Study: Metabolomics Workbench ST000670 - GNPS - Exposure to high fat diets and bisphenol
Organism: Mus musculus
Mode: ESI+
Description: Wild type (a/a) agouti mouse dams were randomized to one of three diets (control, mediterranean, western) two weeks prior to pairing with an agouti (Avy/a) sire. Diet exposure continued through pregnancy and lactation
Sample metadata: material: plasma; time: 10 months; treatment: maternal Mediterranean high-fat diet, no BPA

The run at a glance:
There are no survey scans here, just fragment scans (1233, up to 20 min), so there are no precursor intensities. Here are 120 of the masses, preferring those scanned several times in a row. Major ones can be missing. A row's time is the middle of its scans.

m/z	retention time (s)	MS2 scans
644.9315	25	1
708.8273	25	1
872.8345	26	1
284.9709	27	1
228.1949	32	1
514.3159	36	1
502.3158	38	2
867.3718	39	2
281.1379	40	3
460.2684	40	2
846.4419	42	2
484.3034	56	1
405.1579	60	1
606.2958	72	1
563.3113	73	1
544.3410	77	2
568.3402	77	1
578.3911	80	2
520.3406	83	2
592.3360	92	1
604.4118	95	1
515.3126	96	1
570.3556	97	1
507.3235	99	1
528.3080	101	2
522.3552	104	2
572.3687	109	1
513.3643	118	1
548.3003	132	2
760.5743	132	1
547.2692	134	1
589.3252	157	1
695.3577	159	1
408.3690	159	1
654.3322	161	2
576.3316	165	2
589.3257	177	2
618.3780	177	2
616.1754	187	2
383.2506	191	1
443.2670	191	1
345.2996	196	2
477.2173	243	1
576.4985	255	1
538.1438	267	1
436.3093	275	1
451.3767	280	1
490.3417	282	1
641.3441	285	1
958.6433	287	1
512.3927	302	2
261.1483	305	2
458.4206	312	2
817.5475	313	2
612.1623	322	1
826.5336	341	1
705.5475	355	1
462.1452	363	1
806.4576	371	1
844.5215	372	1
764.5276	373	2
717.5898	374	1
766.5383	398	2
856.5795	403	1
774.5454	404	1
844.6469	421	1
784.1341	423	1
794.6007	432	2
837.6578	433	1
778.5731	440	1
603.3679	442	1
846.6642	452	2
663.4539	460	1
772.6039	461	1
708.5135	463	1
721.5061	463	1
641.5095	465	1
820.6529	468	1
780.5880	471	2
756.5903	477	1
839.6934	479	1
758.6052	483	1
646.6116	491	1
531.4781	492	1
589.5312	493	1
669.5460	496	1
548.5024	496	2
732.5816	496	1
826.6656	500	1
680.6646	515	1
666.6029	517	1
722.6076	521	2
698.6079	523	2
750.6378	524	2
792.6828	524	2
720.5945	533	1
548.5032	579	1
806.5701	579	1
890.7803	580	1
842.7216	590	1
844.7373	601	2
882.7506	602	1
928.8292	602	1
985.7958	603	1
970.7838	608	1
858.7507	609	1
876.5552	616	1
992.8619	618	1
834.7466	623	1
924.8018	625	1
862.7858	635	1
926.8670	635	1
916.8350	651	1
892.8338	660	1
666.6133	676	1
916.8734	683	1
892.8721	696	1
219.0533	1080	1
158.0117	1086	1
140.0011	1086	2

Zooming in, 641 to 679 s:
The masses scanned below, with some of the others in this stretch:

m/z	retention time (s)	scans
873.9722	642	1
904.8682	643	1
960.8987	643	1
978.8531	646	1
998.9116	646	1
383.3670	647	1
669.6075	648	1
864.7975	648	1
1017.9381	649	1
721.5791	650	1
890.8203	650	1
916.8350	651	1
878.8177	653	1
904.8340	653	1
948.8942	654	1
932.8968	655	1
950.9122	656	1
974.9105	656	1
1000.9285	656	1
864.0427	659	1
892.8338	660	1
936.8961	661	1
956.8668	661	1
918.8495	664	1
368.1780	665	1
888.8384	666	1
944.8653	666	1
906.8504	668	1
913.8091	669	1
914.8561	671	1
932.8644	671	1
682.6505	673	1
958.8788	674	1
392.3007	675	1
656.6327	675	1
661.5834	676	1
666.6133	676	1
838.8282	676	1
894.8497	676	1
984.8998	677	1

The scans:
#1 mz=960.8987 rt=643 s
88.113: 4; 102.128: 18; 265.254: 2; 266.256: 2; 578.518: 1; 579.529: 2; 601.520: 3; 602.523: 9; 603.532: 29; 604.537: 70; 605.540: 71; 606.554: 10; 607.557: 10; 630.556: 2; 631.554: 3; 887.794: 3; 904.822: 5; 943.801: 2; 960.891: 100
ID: The ion is C61H118NO6+. (p = 0.91).
Peak formulas, by exact mass: 602.523 C39H70O4+•; 603.532 C39H71O4+; 605.540 C38H71NO4+•; 960.891 precursor

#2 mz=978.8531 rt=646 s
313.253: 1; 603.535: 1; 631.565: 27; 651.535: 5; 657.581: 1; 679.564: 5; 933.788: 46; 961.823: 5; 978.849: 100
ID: triacylglycerol; TG 60:7; C63H108O6; [M+NH4]+. Only the total of carbons and double bonds is known.
Peak formulas, by exact mass: 631.565 C41H75O4+; 651.535 C43H71O4+; 679.564 C45H75O4+; 933.788 C61H105O6+; 961.823 C63H109O6+; 978.849 precursor

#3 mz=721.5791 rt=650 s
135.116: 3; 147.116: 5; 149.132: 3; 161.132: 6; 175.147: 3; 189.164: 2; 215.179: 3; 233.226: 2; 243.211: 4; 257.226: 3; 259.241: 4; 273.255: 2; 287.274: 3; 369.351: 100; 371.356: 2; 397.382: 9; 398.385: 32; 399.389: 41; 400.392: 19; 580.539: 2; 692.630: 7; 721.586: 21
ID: Tentative composition C47H77O5+. (p = 0.54).
Peak formulas, by exact mass: 147.116 C11H15+; 161.132 C12H17+; 243.211 C18H27+; 259.241 C19H31+; 369.351 C27H45+; 397.382 C29H49+

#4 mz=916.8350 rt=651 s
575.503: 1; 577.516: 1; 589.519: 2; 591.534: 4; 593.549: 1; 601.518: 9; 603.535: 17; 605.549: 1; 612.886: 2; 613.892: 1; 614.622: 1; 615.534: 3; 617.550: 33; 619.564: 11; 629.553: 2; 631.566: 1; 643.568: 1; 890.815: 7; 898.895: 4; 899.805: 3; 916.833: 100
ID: The ion is C58H110NO6+. (p = 1.00).
Peak formulas, by exact mass: 589.519 C38H69O4+; 591.534 C38H71O4+; 601.518 C39H69O4+; 603.535 C39H71O4+; 615.534 C40H71O4+; 617.550 C40H73O4+; 619.564 C40H75O4+; 629.553 C41H73O4+; 890.815 C56H108NO6+; 899.805 C58H107O6+; 916.833 precursor

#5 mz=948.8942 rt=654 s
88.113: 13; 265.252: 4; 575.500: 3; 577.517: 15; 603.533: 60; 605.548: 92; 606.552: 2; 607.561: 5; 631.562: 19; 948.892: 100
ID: Ion C60H118NO6+, likely [M+NH4]+ of C60H114O6; structure open. (p = 0.93). Likely class: Glycerolipids.
Peak formulas, by exact mass: 577.517 C37H69O4+; 605.548 C39H73O4+; 948.892 precursor

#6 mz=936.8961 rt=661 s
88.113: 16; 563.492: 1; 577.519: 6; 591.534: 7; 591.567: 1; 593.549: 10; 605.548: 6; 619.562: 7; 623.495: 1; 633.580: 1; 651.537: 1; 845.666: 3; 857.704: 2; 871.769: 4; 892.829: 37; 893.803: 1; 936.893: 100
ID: The ion is C59H118NO6+. (p = 0.97).
Peak formulas, by exact mass: 593.549 C38H73O4+; 892.829 C56H110NO6+; 936.893 precursor

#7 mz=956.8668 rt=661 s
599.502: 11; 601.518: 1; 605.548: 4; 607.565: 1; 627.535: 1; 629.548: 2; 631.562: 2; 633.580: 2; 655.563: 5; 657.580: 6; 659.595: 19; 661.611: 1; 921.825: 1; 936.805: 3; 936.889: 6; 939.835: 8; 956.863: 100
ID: Lipid: TG 58:4 (C61H110O6, [M+NH4]+).
Peak formulas, by exact mass: 599.502 C39H67O4+; 605.548 C39H73O4+; 607.565 C39H75O4+; 627.535 C41H71O4+; 629.548 C41H73O4+; 631.562 C41H75O4+; 633.580 C41H77O4+; 655.563 C43H75O4+; 657.580 C43H77O4+; 659.595 C43H79O4+; 661.611 C43H81O4+; 921.825 C61H109O5+; 939.835 C61H111O6+; 956.863 precursor

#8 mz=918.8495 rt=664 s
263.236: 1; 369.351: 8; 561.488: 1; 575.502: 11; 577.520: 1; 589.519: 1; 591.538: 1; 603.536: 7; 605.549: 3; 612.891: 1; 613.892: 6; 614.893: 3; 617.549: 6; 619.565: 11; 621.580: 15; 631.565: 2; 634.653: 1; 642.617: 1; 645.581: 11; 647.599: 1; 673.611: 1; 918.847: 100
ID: Level 3: TG 55:2 | C58H108O6 | [M+NH4]+.
Peak formulas, by exact mass: 369.351 C27H45+; 561.488 C36H65O4+; 575.502 C37H67O4+; 589.519 C38H69O4+; 591.538 C38H71O4+; 603.536 C39H71O4+; 605.549 C39H73O4+; 617.549 C40H73O4+; 619.565 C40H75O4+; 621.580 C40H77O4+; 631.565 C41H75O4+; 642.617 C43H80NO2+; 645.581 C42H77O4+; 647.599 C42H79O4+; 673.611 C44H81O4+; 918.847 precursor

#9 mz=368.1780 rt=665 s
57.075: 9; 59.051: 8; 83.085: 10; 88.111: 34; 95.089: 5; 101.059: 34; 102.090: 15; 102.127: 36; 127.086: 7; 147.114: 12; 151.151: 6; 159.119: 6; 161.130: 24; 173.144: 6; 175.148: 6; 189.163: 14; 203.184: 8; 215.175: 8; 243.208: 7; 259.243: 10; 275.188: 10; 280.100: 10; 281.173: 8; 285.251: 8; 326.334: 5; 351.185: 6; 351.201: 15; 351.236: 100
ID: Small ions: 102.127 C6H16N+, 88.111 C5H14N+, 83.085 C6H11+.

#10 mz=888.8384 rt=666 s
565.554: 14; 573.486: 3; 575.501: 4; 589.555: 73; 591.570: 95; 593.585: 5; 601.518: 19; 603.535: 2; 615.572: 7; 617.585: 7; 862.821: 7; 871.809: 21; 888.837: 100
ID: The ion is C57H110NO5+. (p = 0.99).
Peak formulas, by exact mass: 565.554 C37H73O3+; 575.501 C37H67O4+; 589.555 C39H73O3+; 591.570 C39H75O3+; 593.585 C39H77O3+; 615.572 C41H75O3+; 617.585 C41H77O3+; 862.821 C55H108NO5+; 871.809 C57H107O5+; 888.837 precursor

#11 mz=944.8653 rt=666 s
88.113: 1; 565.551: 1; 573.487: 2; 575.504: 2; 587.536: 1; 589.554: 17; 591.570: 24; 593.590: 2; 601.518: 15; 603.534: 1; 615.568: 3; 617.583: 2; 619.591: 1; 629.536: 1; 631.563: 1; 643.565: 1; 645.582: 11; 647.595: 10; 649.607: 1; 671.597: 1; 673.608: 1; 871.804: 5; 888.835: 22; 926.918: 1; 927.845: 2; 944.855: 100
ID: Tentative composition C60H114NO6+. (p = 0.85).
Peak formulas, by exact mass: 573.487 C37H65O4+; 575.504 C37H67O4+; 589.554 C39H73O3+; 591.570 C39H75O3+; 601.518 C39H69O4+; 603.534 C39H71O4+; 615.568 C41H75O3+; 617.583 C41H77O3+; 631.563 C41H75O4+; 645.582 C42H77O4+; 647.595 C42H79O4+; 671.597 C44H79O4+; 871.804 C56H105NO5+•; 888.835 C57H110NO5+; 944.855 precursor

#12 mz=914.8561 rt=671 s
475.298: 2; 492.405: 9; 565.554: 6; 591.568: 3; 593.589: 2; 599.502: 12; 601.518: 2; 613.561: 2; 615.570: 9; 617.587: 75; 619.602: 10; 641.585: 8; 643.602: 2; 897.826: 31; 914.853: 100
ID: Ion C59H112NO5+, likely [M+NH4]+ of C59H108O5; structure open. (p = 0.92).
Peak formulas, by exact mass: 492.405 C30H54NO4+; 565.554 C37H73O3+; 591.568 C39H75O3+; 615.570 C41H75O3+; 617.587 C41H77O3+; 619.602 C41H79O3+; 641.585 C43H77O3+; 897.826 C59H109O5+; 914.853 precursor

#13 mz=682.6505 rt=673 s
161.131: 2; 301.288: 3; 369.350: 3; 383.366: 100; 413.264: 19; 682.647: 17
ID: C46H80O2, [M+NH4]+: *OC1CCC2(C)C(=CCC3C2CCC2(C)C(C(C)CCC(C)C(C)C)CCC32)C1 with * = one 18:1 acyl chain or an isomer (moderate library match).
Peak formulas, by exact mass: 369.350 C27H45+; 383.366 C28H47+; 682.647 precursor

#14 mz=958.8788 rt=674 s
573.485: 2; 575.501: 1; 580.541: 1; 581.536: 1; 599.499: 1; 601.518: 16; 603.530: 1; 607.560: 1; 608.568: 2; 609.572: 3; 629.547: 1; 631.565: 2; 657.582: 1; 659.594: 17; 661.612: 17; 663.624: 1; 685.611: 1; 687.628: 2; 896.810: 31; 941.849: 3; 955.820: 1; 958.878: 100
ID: The ion is C61H116NO6+. (p = 1.00).
Peak formulas, by exact mass: 573.485 C37H65O4+; 601.518 C39H69O4+; 629.547 C41H73O4+; 631.565 C41H75O4+; 659.594 C43H79O4+; 661.612 C43H81O4+; 687.628 C45H83O4+; 896.810 C58H106NO5+; 941.849 C61H113O6+; 958.878 precursor

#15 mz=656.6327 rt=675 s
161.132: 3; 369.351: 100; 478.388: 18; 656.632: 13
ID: Lipid: CE 17:0 (C44H78O2, [M+NH4]+).
Peak formulas, by exact mass: 369.351 C27H45+; 656.632 precursor

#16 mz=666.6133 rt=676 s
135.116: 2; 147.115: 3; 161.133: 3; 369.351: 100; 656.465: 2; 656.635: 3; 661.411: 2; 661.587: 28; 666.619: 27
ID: Candidate ion formulas, none certain: C45H80NO2+, score 0.19.

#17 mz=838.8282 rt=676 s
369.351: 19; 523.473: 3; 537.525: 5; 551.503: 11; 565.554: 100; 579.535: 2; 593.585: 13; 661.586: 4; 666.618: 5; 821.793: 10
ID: Tentative composition C53H108NO5+.
Peak formulas, by exact mass: 369.351 C27H45+; 537.525 C35H69O3+; 565.554 C37H73O3+; 593.585 C39H77O3+; 821.793 C53H105O5+

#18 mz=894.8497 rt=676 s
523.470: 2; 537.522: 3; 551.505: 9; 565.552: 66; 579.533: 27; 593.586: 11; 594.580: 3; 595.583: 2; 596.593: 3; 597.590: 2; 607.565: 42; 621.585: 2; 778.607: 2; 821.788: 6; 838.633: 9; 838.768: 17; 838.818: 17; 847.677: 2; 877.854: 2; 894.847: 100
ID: The ion is C56H112NO6+. (p = 0.99).
Peak formulas, by exact mass: 537.522 C35H69O3+; 551.505 C35H67O4+; 565.552 C37H73O3+; 579.533 C37H71O4+; 593.586 C39H77O3+; 594.580 C38H76NO3+; 596.593 C38H78NO3+; 607.565 C39H75O4+; 838.818 C53H108NO5+; 894.847 precursor

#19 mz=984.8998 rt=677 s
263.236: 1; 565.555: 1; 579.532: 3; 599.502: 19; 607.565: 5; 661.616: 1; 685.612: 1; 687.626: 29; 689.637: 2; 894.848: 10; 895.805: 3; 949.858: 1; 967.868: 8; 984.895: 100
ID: The ion is C63H118NO6+. (p = 1.00).
Peak formulas, by exact mass: 579.532 C37H71O4+; 599.502 C39H67O4+; 607.565 C39H75O4+; 685.612 C45H81O4+; 687.626 C45H83O4+; 895.805 C59H107O5+; 967.868 C63H115O6+; 984.895 precursor

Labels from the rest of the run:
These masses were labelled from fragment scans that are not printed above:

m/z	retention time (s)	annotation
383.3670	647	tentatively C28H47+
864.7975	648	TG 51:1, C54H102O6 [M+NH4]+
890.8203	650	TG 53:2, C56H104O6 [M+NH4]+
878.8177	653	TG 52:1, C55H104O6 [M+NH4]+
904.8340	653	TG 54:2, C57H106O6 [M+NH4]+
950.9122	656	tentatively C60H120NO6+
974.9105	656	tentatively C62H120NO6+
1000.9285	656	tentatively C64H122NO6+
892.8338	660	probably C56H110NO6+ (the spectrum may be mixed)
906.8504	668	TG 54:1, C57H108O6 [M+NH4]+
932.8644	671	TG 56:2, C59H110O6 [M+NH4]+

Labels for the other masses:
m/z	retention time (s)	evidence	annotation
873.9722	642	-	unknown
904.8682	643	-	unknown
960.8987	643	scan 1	C61H118NO6+
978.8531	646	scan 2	TG 60:7, C63H108O6 [M+NH4]+
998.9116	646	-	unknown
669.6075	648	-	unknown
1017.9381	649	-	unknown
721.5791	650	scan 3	tentatively C47H77O5+
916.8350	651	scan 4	C58H110NO6+
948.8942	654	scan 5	probably C60H114O6 [M+NH4]+
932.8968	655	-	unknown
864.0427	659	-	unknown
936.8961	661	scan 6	C59H118NO6+
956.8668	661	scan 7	TG 58:4, C61H110O6 [M+NH4]+
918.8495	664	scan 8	TG 55:2, C58H108O6 [M+NH4]+
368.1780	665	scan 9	unknown
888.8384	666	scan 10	C57H110NO5+
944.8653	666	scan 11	tentatively C60H114NO6+
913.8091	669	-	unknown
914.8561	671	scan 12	probably C59H108O5 [M+NH4]+
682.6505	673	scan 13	probably C46H80O2 [M+NH4]+
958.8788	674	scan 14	C61H116NO6+
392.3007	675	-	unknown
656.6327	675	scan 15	CE 17:0, C44H78O2 [M+NH4]+
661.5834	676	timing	probably [M+Na]+ of the molecule that gives 656.6327 (CE 17:0)
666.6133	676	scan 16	unknown
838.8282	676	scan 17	tentatively C53H108NO5+
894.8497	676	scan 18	C56H112NO6+
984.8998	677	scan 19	C63H118NO6+

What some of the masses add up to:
- At 675 s, 2 masses probably come from one molecule, CE 17:0 (C44H78O2): 656.6327 [M+NH4]+ and 661.5834 [M+Na]+.